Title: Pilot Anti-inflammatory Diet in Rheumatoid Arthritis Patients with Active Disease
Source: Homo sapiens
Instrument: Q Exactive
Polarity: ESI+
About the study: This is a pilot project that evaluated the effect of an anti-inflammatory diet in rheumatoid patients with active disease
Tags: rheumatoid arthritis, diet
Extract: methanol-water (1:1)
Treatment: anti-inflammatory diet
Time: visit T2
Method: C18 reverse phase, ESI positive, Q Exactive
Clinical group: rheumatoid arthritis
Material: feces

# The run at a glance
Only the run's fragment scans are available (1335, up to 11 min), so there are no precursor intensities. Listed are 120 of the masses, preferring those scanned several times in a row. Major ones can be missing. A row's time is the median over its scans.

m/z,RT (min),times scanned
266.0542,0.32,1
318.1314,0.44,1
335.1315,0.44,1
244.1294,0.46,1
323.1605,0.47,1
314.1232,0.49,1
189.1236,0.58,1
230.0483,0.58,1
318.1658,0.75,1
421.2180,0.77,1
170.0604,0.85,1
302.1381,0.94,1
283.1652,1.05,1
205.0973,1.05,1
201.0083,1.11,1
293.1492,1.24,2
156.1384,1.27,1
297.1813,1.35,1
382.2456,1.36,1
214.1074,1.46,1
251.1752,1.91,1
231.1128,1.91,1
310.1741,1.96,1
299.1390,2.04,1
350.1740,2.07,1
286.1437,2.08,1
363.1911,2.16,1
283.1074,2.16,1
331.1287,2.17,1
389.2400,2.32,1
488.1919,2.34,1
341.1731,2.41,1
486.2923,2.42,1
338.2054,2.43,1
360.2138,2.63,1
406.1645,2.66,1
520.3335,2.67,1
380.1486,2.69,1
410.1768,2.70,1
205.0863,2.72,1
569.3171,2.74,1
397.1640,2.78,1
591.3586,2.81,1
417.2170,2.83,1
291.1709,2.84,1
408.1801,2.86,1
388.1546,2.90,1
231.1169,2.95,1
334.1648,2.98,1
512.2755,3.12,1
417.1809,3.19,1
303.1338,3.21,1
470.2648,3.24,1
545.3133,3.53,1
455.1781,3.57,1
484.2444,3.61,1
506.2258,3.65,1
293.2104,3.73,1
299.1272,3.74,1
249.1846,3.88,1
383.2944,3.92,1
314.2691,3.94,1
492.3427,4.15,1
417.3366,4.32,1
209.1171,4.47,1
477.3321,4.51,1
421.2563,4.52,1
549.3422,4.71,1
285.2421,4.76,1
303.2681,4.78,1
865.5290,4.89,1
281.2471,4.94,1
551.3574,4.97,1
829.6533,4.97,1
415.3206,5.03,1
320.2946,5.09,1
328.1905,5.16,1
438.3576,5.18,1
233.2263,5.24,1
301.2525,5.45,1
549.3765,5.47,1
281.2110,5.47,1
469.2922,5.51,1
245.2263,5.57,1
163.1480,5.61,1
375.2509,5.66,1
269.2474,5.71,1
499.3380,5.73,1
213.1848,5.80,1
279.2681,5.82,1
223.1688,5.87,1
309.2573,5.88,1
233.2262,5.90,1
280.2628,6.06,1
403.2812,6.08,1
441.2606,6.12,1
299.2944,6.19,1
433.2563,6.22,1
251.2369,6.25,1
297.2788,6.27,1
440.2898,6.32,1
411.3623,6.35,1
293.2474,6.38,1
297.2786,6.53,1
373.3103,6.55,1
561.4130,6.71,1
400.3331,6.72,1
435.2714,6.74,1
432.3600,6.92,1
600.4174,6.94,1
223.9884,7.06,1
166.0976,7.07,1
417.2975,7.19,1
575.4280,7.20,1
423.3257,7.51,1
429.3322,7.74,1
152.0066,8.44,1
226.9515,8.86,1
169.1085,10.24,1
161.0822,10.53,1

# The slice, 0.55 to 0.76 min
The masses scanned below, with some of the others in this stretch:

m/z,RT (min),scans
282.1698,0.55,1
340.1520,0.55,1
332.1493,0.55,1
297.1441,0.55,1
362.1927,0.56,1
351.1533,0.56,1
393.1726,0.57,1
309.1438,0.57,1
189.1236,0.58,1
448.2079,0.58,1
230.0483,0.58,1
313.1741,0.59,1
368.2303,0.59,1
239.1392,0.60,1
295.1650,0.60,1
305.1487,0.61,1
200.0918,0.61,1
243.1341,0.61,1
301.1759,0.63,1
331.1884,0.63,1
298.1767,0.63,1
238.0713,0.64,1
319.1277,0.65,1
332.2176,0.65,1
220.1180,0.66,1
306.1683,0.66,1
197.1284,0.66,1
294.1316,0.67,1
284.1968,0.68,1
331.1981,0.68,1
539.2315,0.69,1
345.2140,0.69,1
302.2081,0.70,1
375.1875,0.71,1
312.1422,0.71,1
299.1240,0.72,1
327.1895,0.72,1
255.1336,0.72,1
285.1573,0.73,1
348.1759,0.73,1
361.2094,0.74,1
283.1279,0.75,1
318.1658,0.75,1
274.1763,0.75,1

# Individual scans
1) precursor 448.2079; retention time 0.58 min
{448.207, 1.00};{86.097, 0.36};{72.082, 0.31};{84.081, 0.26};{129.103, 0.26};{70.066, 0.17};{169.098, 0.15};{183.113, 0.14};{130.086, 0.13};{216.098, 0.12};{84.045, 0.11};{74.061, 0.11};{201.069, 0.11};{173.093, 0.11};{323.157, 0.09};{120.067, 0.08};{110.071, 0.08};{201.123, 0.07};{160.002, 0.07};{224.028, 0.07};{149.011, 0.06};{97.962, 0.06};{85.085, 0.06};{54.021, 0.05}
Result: By mass alone: 173.093 C7H13N2O3+, 169.098 C8H13N2O2+, 130.086 C6H12NO2+, 129.103 C6H13N2O+, 110.071 C5H8N3+, 86.097 C5H12N+, 84.081 C5H10N+, 84.045 C4H6NO+, 74.061 C3H8NO+, 70.066 C4H8N+. Commonly read as 110.071 (histidine immonium), 86.097 (leucine or isoleucine immonium), 84.081 (lysine or pipecolate immonium), though other structures fit.

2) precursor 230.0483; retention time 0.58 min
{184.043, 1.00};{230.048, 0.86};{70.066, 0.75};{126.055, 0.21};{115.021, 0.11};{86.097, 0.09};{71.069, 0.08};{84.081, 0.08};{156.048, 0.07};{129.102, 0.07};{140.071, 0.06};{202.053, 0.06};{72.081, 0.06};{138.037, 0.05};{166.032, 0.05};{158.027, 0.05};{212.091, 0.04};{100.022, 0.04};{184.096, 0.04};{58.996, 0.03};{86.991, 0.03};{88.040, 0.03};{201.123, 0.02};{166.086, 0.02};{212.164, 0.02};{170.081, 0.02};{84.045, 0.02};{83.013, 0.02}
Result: C9H12NO4S+; most likely C9H11NO4S as [M+H]+. No structure assigned. Class: Carboxylic acids and derivatives.
Chance of each structure for C9H11NO4S [M+H]+:
- CC1=C(C)C(=O)N(C(CS)C(=O)O)C1=O (in silico), p=0.07
- CC1=C(O)C(=O)C2(C)SCC(C(=O)O)N12, p=0.05
- not listed, p=0.88
Fragment ions:
- 70.066 C4H8N+
- 84.081 C5H10N+
- 115.021 C5H7OS+
- 126.055 C6H8NO2+
- 138.037 C7H8NS+ (C2H4O4 lost)
- 140.071 C7H10NO2+ (C2H2O2S lost)
- 156.048 C7H10NOS+ (C2H2O3 lost)
- 158.027 C6H8NO2S+ (C3H4O2 lost)
- 166.032 C8H8NOS+ (CH2O2 + H2O lost)
- 184.043 C8H10NO2S+ (CH2O2 lost)
- 202.053 C8H12NO3S+ (CO lost)
- 230.048 C9H12NO4S+ (precursor)

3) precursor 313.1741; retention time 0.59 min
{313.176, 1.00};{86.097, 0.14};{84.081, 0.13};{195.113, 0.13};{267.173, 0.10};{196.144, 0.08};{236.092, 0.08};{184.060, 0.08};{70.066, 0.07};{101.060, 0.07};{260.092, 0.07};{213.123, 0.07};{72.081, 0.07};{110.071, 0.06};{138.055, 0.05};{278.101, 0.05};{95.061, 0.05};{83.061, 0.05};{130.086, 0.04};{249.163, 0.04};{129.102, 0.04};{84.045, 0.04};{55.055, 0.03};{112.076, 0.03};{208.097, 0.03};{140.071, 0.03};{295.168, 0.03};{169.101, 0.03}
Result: Ion formula probably C15H25N2O5+. Another ion of the same compound would help confirm this.
Fragment ions:
- 55.055 C4H7+
- 70.066 C4H8N+
- 72.081 C4H10N+
- 83.061 C4H7N2+
- 84.045 C4H6NO+
- 84.081 C5H10N+
- 86.097 C5H12N+
- 95.061 C5H7N2+
- 101.060 C5H9O2+
- 112.076 C6H10NO+
- 129.102 C6H13N2O+
- 130.086 C6H12NO2+
- 138.055 C7H8NO2+
- 140.071 C7H10NO2+
- 169.101 C13H13+
- 184.060 C8H10NO4+
- 195.113 C10H15N2O2+
- 208.097 C11H14NO3+
- 213.123 C10H17N2O3+
- 236.092 C12H14NO4+
- 313.176 C15H25N2O5+ (precursor)

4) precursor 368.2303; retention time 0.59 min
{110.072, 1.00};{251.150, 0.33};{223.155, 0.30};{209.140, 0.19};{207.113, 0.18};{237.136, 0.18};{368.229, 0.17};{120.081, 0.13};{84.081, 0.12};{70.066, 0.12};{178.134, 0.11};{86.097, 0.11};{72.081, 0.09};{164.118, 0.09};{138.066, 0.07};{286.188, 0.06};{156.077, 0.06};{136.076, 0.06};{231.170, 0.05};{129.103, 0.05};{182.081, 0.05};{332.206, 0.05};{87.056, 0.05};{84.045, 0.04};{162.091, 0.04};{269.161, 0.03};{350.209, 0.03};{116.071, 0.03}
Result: Tentatively CC(C)CC(N)C(=O)NC(Cc1cnc[nH]1)C(=O)NC(C(=O)O)C(C)C or a related isomer (C17H29N5O4, [M+H]+).
Fragment ions:
- 70.066 C4H8N+
- 72.081 C4H10N+
- 84.081 C5H10N+
- 86.097 C5H12N+
- 87.056 C3H7N2O+
- 110.072 C5H8N3+
- 120.081 C8H10N+
- 129.103 C6H13N2O+
- 136.076 C8H10NO+
- 138.066 C6H8N3O+
- 156.077 C6H10N3O2+
- 164.118 C9H14N3+
- 178.134 C10H16N3+
- 182.081 C9H12NO3+
- 207.113 C11H15N2O2+
- 209.140 C10H17N4O+
- 223.155 C11H19N4O+
- 231.170 C11H23N2O3+
- 237.136 C11H17N4O2+
- 251.150 C12H19N4O2+
- 286.188 C12H24N5O3+ (C5H6O lost)
- 368.229 C17H30N5O4+ (precursor)

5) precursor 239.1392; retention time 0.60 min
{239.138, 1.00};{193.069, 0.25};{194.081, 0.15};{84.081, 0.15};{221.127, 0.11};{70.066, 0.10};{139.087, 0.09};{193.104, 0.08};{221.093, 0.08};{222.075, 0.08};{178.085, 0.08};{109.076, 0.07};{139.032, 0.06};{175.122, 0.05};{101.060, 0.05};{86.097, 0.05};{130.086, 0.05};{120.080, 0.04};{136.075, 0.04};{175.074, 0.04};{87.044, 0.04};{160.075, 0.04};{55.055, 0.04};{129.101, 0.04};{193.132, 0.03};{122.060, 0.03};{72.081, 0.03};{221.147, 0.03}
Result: Mass differences fit C2H7N to 194.081. By mass alone: 109.076 C6H9N2+, 101.060 C5H9O2+, 87.044 C4H7O2+, 86.097 C5H12N+, 84.081 C5H10N+, 72.081 C4H10N+, 70.066 C4H8N+, 55.055 C4H7+. Commonly read as 86.097 (leucine or isoleucine immonium), 84.081 (lysine or pipecolate immonium), 70.066 (proline immonium), though other structures fit.

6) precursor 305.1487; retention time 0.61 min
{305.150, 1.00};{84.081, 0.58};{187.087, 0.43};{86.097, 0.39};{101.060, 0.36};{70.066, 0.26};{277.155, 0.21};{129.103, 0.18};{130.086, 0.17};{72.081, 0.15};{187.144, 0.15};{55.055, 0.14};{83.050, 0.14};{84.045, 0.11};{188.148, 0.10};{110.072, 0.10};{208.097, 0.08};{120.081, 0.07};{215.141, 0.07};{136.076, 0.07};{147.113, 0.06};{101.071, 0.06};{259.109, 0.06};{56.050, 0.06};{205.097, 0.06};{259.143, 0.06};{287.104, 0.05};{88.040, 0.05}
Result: The ion is C16H21N2O4+.
Fragment ions:
- 55.055 C4H7+
- 56.050 C3H6N+
- 70.066 C4H8N+
- 72.081 C4H10N+
- 83.050 C5H7O+
- 84.045 C4H6NO+
- 84.081 C5H10N+
- 86.097 C5H12N+
- 88.040 C3H6NO2+
- 101.060 C5H9O2+
- 101.071 C4H9N2O+
- 120.081 C8H10N+
- 129.103 C6H13N2O+
- 130.086 C6H12NO2+
- 136.076 C8H10NO+
- 147.113 C6H15N2O2+
- 187.087 C11H11N2O+
- 205.097 C11H13N2O2+
- 208.097 C11H14NO3+ (C5H7NO lost)
- 259.109 C14H15N2O3+ (C2H6O lost)
- 277.155 C15H21N2O3+ (CO lost)
- 305.150 C16H21N2O4+ (precursor)

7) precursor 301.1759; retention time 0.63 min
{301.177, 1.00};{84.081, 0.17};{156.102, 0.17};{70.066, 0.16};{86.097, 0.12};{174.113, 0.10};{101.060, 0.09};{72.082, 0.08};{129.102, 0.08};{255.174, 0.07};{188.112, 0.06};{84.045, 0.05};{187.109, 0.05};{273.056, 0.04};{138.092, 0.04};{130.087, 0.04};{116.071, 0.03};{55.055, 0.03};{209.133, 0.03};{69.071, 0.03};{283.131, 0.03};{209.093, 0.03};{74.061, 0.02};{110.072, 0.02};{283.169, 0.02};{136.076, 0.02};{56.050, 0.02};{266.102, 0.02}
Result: C14H25N2O5+; most likely C14H24N2O5 as [M+H]+. No structure assigned.
Chance of each structure for C14H24N2O5 [M+H]+:
- CC(C)C(C(=O)O)N1CCC(NC(=O)OC(C)(C)C)C1=O, p=0.10
- not listed, p=0.90
Fragment ions:
- 55.055 C4H7+
- 56.050 C3H6N+
- 69.071 C5H9+
- 70.066 C4H8N+
- 72.082 C4H10N+
- 74.061 C3H8NO+
- 84.045 C4H6NO+
- 84.081 C5H10N+
- 86.097 C5H12N+
- 101.060 C5H9O2+
- 116.071 C5H10NO2+
- 129.102 C6H13N2O+
- 130.087 C6H12NO2+
- 136.076 C8H10NO+
- 138.092 C8H12NO+
- 156.102 C8H14NO2+
- 174.113 C8H16NO3+
- 187.109 C8H15N2O3+
- 301.177 C14H25N2O5+ (precursor)

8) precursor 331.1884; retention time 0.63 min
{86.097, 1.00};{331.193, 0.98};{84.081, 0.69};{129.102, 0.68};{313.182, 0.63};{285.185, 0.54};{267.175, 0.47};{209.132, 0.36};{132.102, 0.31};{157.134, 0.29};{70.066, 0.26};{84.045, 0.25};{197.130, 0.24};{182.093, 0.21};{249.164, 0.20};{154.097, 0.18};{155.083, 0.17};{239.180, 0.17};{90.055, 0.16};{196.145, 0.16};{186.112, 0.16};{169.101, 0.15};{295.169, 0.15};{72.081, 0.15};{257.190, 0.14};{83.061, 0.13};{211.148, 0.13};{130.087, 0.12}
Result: Mass differences fit 2 H2O to 295.169. By mass alone: 157.134 C8H17N2O+, 154.097 C7H12N3O+, 132.102 C6H14NO2+, 130.087 C6H12NO2+, 129.102 C6H13N2O+, 90.055 C3H8NO2+, 86.097 C5H12N+, 84.081 C5H10N+, 84.045 C4H6NO+, 83.061 C4H7N2+, 72.081 C4H10N+, 70.066 C4H8N+. Commonly read as 86.097 (leucine or isoleucine immonium), 84.081 (lysine or pipecolate immonium), 84.045 (glutamate or glutamine fragment), though other structures fit.

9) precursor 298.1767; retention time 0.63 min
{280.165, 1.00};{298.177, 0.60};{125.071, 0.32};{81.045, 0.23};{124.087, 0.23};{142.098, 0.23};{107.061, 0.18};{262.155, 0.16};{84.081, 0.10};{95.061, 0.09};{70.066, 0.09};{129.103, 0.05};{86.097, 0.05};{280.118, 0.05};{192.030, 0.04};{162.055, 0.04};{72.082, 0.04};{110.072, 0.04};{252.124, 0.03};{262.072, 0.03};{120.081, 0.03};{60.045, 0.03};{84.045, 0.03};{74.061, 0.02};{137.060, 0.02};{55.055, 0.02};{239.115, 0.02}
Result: C14H24N3O4+; most likely C14H23N3O4 as [M+H]+. No structure assigned. Class: Fatty Acyls.
Chance of each structure for C14H23N3O4 [M+H]+:
- O=C(O)CCCCCCC(=O)NC(CO)Cc1cnc[nH]1 (in silico), p=0.20
- not listed, p=0.80
Fragment ions:
- 70.066 C4H8N+
- 81.045 C4H5N2+
- 84.081 C5H10N+
- 86.097 C5H12N+
- 95.061 C5H7N2+
- 107.061 C6H7N2+
- 124.087 C6H10N3+
- 125.071 C6H9N2O+
- 129.103 C6H13N2O+
- 142.098 C6H12N3O+
- 262.155 C14H20N3O2+ (2 H2O lost)
- 280.165 C14H22N3O3+ (H2O lost)
- 298.177 C14H24N3O4+ (precursor)

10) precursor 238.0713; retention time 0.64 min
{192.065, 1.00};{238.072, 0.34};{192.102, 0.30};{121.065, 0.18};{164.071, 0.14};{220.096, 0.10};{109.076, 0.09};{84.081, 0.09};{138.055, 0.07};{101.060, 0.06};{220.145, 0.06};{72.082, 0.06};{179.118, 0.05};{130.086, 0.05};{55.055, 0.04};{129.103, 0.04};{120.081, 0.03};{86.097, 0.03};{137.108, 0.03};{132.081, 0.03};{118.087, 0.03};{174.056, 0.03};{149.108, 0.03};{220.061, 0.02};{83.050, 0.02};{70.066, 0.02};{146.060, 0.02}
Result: C11H12NO5+; most likely C11H11NO5 as [M+H]+. No structure assigned.
Fragment ions:
- 55.055 C4H7+
- 101.060 C5H9O2+
- 121.065 C8H9O+
- 138.055 C7H8NO2+
- 164.071 C9H10NO2+ (C2H2O3 lost)
- 192.065 C10H10NO3+ (CH2O2 lost)
- 238.072 C11H12NO5+ (precursor)

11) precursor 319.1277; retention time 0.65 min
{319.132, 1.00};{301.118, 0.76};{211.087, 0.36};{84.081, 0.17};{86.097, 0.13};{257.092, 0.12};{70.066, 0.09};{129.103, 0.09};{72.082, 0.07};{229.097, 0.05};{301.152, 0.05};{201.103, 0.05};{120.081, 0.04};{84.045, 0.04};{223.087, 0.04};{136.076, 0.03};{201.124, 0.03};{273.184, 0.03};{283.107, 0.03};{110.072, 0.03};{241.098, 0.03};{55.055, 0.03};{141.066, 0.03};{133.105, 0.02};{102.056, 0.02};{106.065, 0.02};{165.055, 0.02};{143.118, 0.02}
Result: Mass differences fit H2O to 301.118. Tentative formulas, best first: C16H19N2O5+, score 0.68. If right, neutral C16H18N2O5, [M+H]+. If C16H19N2O5+: assigned ions: 301.118 C16H17N2O4+, 283.107 C16H15N2O3+, 257.092 C14H13N2O3+, 223.087 C14H11N2O+, 211.087 C13H11N2O+, 201.103 C12H13N2O+, 136.076 C8H10NO+, 129.103 C6H13N2O+, 120.081 C8H10N+, 86.097 C5H12N+, 84.081 C5H10N+, 84.045 C4H6NO+, 72.082 C4H10N+, 70.066 C4H8N+.

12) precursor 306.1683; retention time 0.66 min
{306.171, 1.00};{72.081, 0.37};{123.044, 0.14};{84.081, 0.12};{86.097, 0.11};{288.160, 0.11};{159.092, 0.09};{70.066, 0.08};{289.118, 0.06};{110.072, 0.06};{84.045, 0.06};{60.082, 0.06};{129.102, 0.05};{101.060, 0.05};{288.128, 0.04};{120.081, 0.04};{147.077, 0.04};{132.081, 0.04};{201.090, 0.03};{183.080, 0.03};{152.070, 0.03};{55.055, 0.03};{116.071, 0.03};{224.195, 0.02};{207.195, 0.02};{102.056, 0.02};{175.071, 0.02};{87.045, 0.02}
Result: By mass alone: 159.092 C10H11N2+, 147.077 C5H11N2O3+, 132.081 C9H10N+, 129.102 C6H13N2O+, 123.044 C7H7O2+, 120.081 C8H10N+, 116.071 C5H10NO2+, 110.072 C5H8N3+, 102.056 C4H8NO2+, 101.060 C5H9O2+, 87.045 C4H7O2+, 86.097 C5H12N+, 84.081 C5H10N+, 84.045 C4H6NO+, 72.081 C4H10N+, 70.066 C4H8N+, 60.082 C3H10N+, 55.055 C4H7+. Commonly read as 159.092 (tryptophan immonium), 110.072 (histidine immonium), 86.097 (leucine or isoleucine immonium), though other structures fit. Tentative formulas, best first: C13H20N7O2+, score 0.21.

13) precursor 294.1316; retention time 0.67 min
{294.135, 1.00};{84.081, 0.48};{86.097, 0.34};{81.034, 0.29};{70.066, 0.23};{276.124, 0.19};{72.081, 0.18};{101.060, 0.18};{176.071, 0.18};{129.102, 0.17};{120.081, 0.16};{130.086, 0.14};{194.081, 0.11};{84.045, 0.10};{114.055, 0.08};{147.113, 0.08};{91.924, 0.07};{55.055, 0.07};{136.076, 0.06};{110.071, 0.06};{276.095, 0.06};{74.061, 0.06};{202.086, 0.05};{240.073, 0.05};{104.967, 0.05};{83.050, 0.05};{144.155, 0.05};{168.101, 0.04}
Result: By mass alone: 147.113 C6H15N2O2+, 130.086 C6H12NO2+, 129.102 C6H13N2O+, 120.081 C8H10N+, 114.055 C5H8NO2+, 110.071 C5H8N3+, 101.060 C5H9O2+, 86.097 C5H12N+, 84.081 C5H10N+, 84.045 C4H6NO+, 83.050 C5H7O+, 81.034 C5H5O+, 74.061 C3H8NO+, 72.081 C4H10N+, 70.066 C4H8N+, 55.055 C4H7+. Commonly read as 120.081 (phenylalanine immonium), 86.097 (leucine or isoleucine immonium), 84.081 (lysine or pipecolate immonium), though other structures fit. Tentative formulas, best first: C13H21NNaO5+, score 0.09.

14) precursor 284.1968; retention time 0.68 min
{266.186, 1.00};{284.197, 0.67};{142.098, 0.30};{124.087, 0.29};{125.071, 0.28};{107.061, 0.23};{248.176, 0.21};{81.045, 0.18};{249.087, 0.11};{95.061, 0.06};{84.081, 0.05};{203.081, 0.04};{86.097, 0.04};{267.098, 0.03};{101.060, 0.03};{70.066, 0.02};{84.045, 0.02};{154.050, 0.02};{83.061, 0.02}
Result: C14H26N3O3+; most likely C14H25N3O3 as [M+H]+. No structure assigned.
Chance of each structure for C14H25N3O3 [M+H]+:
- CCCCCC(O)CC(=O)NC(CO)Cc1cnc[nH]1 (in silico), p=0.07
- CCC(O)CCCCC(=O)NC(CO)Cc1cnc[nH]1 (in silico), p=0.03
- O=C(CCCCCCCO)NC(CO)Cc1cnc[nH]1 (in silico), p=0.03
- not listed, p=0.87
Fragment ions:
- 81.045 C4H5N2+
- 84.081 C5H10N+
- 95.061 C5H7N2+
- 107.061 C6H7N2+
- 124.087 C6H10N3+
- 125.071 C6H9N2O+
- 142.098 C6H12N3O+
- 248.176 C14H22N3O+ (2 H2O lost)
- 266.186 C14H24N3O2+ (H2O lost)
- 284.197 C14H26N3O3+ (precursor)

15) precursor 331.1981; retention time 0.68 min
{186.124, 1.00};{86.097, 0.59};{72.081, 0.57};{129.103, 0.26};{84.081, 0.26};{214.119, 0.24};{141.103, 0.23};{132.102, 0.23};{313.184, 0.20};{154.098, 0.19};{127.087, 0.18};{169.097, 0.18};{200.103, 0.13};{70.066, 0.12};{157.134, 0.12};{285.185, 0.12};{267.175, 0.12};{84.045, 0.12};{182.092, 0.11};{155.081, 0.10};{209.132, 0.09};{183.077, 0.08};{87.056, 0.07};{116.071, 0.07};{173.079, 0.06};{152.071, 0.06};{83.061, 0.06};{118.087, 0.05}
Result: Tentatively Asn-Val-Val, CC(C)C(NC(=O)C(NC(=O)C(N)CC(N)=O)C(C)C)C(=O)O or a related isomer (C14H26N4O5, [M+H]+). Class: Polypeptides.
Chance of each structure for C14H26N4O5 [M+H]+:
- Asn-Val-Val, CC(C)C(NC(=O)C(NC(=O)C(N)CC(N)=O)C(C)C)C(=O)O, p=0.35
- Gln-Ala-Leu, CC(C)CC(NC(=O)C(C)NC(=O)C(N)CCC(N)=O)C(=O)O, p=0.04
- not listed, p=0.61
Fragment ions:
- 70.066 C4H8N+
- 72.081 C4H10N+
- 83.061 C4H7N2+
- 84.045 C4H6NO+
- 84.081 C5H10N+
- 86.097 C5H12N+
- 87.056 C3H7N2O+
- 116.071 C5H10NO2+
- 118.087 C5H12NO2+
- 127.087 C6H11N2O+
- 129.103 C6H13N2O+
- 132.102 C6H14NO2+
- 141.103 C7H13N2O+
- 152.071 C8H10NO2+
- 154.098 C7H12N3O+
- 155.081 C7H11N2O2+
- 157.134 C8H17N2O+
- 169.097 C8H13N2O2+
- 182.092 C8H12N3O2+
- 183.077 C8H11N2O3+
- 186.124 C8H16N3O2+
- 200.103 C8H14N3O3+
- 214.119 C9H16N3O3+

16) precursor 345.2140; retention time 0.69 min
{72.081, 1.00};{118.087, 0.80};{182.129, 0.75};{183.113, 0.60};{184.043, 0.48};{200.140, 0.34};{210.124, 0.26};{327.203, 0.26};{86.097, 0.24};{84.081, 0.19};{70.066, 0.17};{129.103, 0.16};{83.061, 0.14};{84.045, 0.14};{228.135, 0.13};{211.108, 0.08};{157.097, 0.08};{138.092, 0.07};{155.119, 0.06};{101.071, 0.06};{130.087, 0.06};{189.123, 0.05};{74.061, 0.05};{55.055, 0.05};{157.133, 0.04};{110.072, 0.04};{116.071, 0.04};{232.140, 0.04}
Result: Tentatively Gln-Val-Val, CC(C)C(NC(=O)C(NC(=O)C(N)CCC(N)=O)C(C)C)C(=O)O or a related isomer (C15H28N4O5, [M+H]+).
Chance of each structure for C15H28N4O5 [M+H]+:
- Gln-Val-Val, CC(C)C(NC(=O)C(NC(=O)C(N)CCC(N)=O)C(C)C)C(=O)O, p=0.39
- not listed, p=0.61
Fragment ions:
- 55.055 C4H7+
- 70.066 C4H8N+
- 72.081 C4H10N+
- 74.061 C3H8NO+
- 83.061 C4H7N2+
- 84.045 C4H6NO+
- 84.081 C5H10N+
- 86.097 C5H12N+
- 101.071 C4H9N2O+
- 110.072 C5H8N3+
- 118.087 C5H12NO2+
- 129.103 C6H13N2O+
- 130.087 C6H12NO2+
- 138.092 C8H12NO+
- 155.119 C8H15N2O+
- 157.097 C7H13N2O2+
- 157.133 C8H17N2O+
- 182.129 C9H16N3O+
- 183.113 C9H15N2O2+
- 189.123 C8H17N2O3+
- 200.140 C9H18N3O2+
- 210.124 C10H16N3O2+
- 211.108 C10H15N2O3+
- 228.135 C10H18N3O3+
- 327.203 C15H27N4O4+ (H2O lost)

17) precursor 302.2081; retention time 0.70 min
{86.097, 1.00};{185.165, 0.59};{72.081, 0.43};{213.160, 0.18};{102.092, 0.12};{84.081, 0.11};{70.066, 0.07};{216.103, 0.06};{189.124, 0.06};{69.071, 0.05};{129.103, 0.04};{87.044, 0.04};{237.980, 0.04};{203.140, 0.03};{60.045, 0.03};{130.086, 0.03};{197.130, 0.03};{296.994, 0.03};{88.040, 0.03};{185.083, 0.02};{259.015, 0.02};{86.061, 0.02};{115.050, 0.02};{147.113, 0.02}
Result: Tentatively Ile-Val-Ala, CCC(C)C(N)C(=O)NC(C(=O)NC(C)C(=O)O)C(C)C or a related isomer (C14H27N3O4, [M+H]+).
Chance of each structure for C14H27N3O4 [M+H]+:
- Ile-Val-Ala, CCC(C)C(N)C(=O)NC(C(=O)NC(C)C(=O)O)C(C)C, p=0.24
- Val-Ile-Ala, CCC(C)C(NC(=O)C(N)C(C)C)C(=O)NC(C)C(=O)O, p=0.04
- Leu-Val-Ala, CC(C)CC(N)C(=O)NC(C(=O)NC(C)C(=O)O)C(C)C, p=0.03
- not listed, p=0.69
Fragment ions:
- 69.071 C5H9+
- 70.066 C4H8N+
- 72.081 C4H10N+
- 84.081 C5H10N+
- 86.097 C5H12N+
- 102.092 C5H12NO+
- 129.103 C6H13N2O+
- 185.165 C10H21N2O+
- 189.124 C8H17N2O3+
- 213.160 C11H21N2O2+ (C3H7NO2 lost)

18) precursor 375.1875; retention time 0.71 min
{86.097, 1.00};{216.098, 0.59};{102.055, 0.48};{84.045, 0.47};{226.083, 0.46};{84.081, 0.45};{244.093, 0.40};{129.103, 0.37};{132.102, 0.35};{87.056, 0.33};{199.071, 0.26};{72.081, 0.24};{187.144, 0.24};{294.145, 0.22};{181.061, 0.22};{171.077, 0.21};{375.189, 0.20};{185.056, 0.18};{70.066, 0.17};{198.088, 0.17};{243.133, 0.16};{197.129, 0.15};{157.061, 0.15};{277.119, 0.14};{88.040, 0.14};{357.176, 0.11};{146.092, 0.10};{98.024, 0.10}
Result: C15H27N4O7+; most likely C15H26N4O7 as [M+H]+. No structure assigned.
Chance of each structure for C15H26N4O7 [M+H]+:
- Asn-Glu-Ile, CCC(C)C(NC(=O)C(CCC(=O)O)NC(=O)C(N)CC(N)=O)C(=O)O, p=0.09
- Asn-Glu-Leu, CC(C)CC(NC(=O)C(CCC(=O)O)NC(=O)C(N)CC(N)=O)C(=O)O, p=0.06
- not listed, p=0.85
Fragment ions:
- 70.066 C4H8N+
- 72.081 C4H10N+
- 84.045 C4H6NO+
- 84.081 C5H10N+
- 86.097 C5H12N+
- 87.056 C3H7N2O+
- 88.040 C3H6NO2+
- 98.024 C4H4NO2+
- 102.055 C4H8NO2+
- 129.103 C6H13N2O+
- 132.102 C6H14NO2+
- 146.092 C5H12N3O2+
- 157.061 C6H9N2O3+
- 171.077 C7H11N2O3+
- 181.061 C8H9N2O3+
- 185.056 C7H9N2O4+
- 187.144 C9H19N2O2+
- 197.129 C10H17N2O2+
- 198.088 C8H12N3O3+
- 199.071 C8H11N2O4+
- 216.098 C8H14N3O4+
- 226.083 C9H12N3O4+
- 243.133 C11H19N2O4+
- 244.093 C9H14N3O5+
- 277.119 C14H17N2O4+
- 294.145 C14H20N3O4+
- 357.176 C15H25N4O6+ (H2O lost)
- 375.189 C15H27N4O7+ (precursor)

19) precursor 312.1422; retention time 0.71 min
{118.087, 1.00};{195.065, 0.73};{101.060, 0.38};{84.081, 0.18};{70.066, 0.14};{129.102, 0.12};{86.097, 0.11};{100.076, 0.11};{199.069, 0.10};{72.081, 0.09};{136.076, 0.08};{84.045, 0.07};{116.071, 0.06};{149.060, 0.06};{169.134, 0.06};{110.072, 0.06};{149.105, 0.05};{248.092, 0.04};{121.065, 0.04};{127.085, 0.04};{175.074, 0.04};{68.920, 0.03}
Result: By mass alone: 129.102 C6H13N2O+, 118.087 C5H12NO2+, 116.071 C5H10NO2+, 101.060 C5H9O2+, 100.076 C5H10NO+, 86.097 C5H12N+, 84.081 C5H10N+, 84.045 C4H6NO+, 72.081 C4H10N+, 70.066 C4H8N+. Commonly read as 84.081 (lysine or pipecolate immonium), though other structures fit.

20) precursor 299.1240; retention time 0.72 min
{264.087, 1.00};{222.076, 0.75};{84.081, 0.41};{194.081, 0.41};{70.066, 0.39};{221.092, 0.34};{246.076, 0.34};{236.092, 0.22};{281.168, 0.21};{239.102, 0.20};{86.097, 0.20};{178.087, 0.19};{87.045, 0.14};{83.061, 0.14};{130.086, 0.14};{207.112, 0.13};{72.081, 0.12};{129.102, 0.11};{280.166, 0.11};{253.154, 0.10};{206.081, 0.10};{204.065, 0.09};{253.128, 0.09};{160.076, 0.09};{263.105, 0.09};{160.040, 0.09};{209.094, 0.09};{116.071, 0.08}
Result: Ion formula probably C13H19N2O6+.
Chance of each structure for C13H15NO6 [M+NH4]+:
- O=C(O)CCc1cc(O)c2n(c1=O)C(C(=O)O)CCC2, p=0.16
- not listed, p=0.84
Fragment ions:
- 70.066 C4H8N+
- 72.081 C4H10N+
- 83.061 C4H7N2+
- 84.081 C5H10N+
- 86.097 C5H12N+
- 87.045 C4H7O2+
- 116.071 C5H10NO2+
- 129.102 C6H13N2O+
- 130.086 C6H12NO2+
- 160.040 C9H6NO2+
- 160.076 C10H10NO+
- 178.087 C10H12NO2+
- 194.081 C10H12NO3+
- 204.065 C11H10NO3+
- 206.081 C11H12NO3+ (C2H7NO3 lost)
- 221.092 C11H13N2O3+ (C2H6O3 lost)
- 222.076 C11H12NO4+ (C2H7NO2 lost)
- 236.092 C12H14NO4+ (CH5NO2 lost)
- 239.102 C11H15N2O4+ (C2H4O2 lost)
- 246.076 C13H12NO4+ (2 H2O + NH3 lost)
- 264.087 C13H14NO5+ (H2O + NH3 lost)

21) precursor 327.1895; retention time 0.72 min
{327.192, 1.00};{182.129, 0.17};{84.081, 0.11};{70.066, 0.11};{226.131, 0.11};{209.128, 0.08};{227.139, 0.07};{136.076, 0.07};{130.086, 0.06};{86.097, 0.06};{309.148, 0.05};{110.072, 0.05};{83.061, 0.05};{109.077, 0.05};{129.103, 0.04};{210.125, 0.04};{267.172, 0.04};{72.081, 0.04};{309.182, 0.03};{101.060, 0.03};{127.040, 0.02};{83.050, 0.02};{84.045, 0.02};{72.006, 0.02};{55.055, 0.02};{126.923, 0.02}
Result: By mass alone: 130.086 C6H12NO2+, 129.103 C6H13N2O+, 127.040 C6H7O3+, 110.072 C5H8N3+, 109.077 C6H9N2+, 101.060 C5H9O2+, 86.097 C5H12N+, 84.081 C5H10N+, 84.045 C4H6NO+, 83.061 C4H7N2+, 83.050 C5H7O+, 72.081 C4H10N+. Commonly read as 110.072 (histidine immonium), 86.097 (leucine or isoleucine immonium), 84.081 (lysine or pipecolate immonium), though other structures fit.

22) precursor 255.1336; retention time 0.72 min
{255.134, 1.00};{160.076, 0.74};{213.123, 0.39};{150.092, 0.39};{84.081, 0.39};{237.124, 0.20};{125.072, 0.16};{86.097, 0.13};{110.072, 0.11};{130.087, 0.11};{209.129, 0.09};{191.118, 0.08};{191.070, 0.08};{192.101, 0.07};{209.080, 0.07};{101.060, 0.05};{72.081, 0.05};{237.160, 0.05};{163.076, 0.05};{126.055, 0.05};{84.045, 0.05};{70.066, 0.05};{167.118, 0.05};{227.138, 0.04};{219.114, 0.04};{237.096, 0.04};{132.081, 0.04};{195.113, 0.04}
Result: C12H19N2O4+; most likely C12H18N2O4 as [M+H]+. No structure assigned. A better scan would help confirm this.
Chance of each structure for C12H18N2O4 [M+H]+:
- pyrraline, NC(CCCCn1c(C=O)ccc1CO)C(=O)O, p=0.16
- not listed, p=0.84
Fragment ions:
- 70.066 C4H8N+
- 72.081 C4H10N+
- 84.045 C4H6NO+
- 84.081 C5H10N+
- 86.097 C5H12N+
- 101.060 C5H9O2+
- 125.072 C6H9N2O+
- 126.055 C6H8NO2+
- 130.087 C6H12NO2+
- 132.081 C9H10N+
- 150.092 C9H12NO+
- 160.076 C10H10NO+
- 163.076 C10H11O2+ (C2H8N2O2 lost)
- 167.118 C9H15N2O+ (C3H4O3 lost)
- 191.070 C11H11O3+
- 191.118 C11H15N2O+ (CH2O2 + H2O lost)
- 192.101 C11H14NO2+ (CH5NO2 lost)
- 195.113 C10H15N2O2+ (C2H4O2 lost)
- 209.129 C11H17N2O2+ (CH2O2 lost)
- 213.123 C10H17N2O3+ (C2H2O lost)
- 219.114 C12H15N2O2+ (2 H2O lost)
- 237.124 C12H17N2O3+ (H2O lost)
- 255.134 C12H19N2O4+ (precursor)

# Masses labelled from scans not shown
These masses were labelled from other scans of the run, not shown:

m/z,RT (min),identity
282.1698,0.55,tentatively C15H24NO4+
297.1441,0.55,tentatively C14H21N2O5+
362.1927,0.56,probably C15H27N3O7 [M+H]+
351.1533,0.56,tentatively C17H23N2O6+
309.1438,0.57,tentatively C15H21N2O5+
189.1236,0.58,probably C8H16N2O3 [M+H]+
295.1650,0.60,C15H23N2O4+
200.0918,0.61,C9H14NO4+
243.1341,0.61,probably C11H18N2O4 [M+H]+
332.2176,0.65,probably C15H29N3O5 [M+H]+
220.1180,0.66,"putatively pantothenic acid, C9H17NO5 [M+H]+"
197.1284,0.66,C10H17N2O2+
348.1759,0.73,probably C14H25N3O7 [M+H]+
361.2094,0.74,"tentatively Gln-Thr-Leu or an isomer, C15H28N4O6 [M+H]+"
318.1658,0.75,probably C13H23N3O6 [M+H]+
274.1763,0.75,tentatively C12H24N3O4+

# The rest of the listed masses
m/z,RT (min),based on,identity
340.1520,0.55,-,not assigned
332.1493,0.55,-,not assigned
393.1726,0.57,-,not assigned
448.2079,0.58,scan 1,not assigned
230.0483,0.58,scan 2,probably C9H11NO4S [M+H]+
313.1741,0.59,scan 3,tentatively C15H25N2O5+
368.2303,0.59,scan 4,"tentatively CC(C)CC(N)C(=O)NC(Cc1cnc[nH]1)C(=O)NC(C(=O)O)C(C)C or an isomer, C17H29N5O4 [M+H]+"
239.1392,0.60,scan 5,not assigned
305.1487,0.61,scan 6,C16H21N2O4+
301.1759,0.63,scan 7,probably C14H24N2O5 [M+H]+
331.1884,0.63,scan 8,not assigned
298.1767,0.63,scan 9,probably C14H23N3O4 [M+H]+
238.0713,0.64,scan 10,probably C11H11NO5 [M+H]+
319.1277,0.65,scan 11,not assigned
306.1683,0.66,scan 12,not assigned
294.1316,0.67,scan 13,not assigned
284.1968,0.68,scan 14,probably C14H25N3O3 [M+H]+
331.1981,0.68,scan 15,"tentatively Asn-Val-Val or an isomer, C14H26N4O5 [M+H]+"
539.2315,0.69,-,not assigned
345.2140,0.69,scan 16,"tentatively Gln-Val-Val or an isomer, C15H28N4O5 [M+H]+"
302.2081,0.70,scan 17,"tentatively Ile-Val-Ala or an isomer, C14H27N3O4 [M+H]+"
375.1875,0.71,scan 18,probably C15H26N4O7 [M+H]+
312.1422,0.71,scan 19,not assigned
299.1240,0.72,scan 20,tentatively C13H19N2O6+
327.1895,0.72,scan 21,not assigned
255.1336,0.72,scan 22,probably C12H18N2O4 [M+H]+
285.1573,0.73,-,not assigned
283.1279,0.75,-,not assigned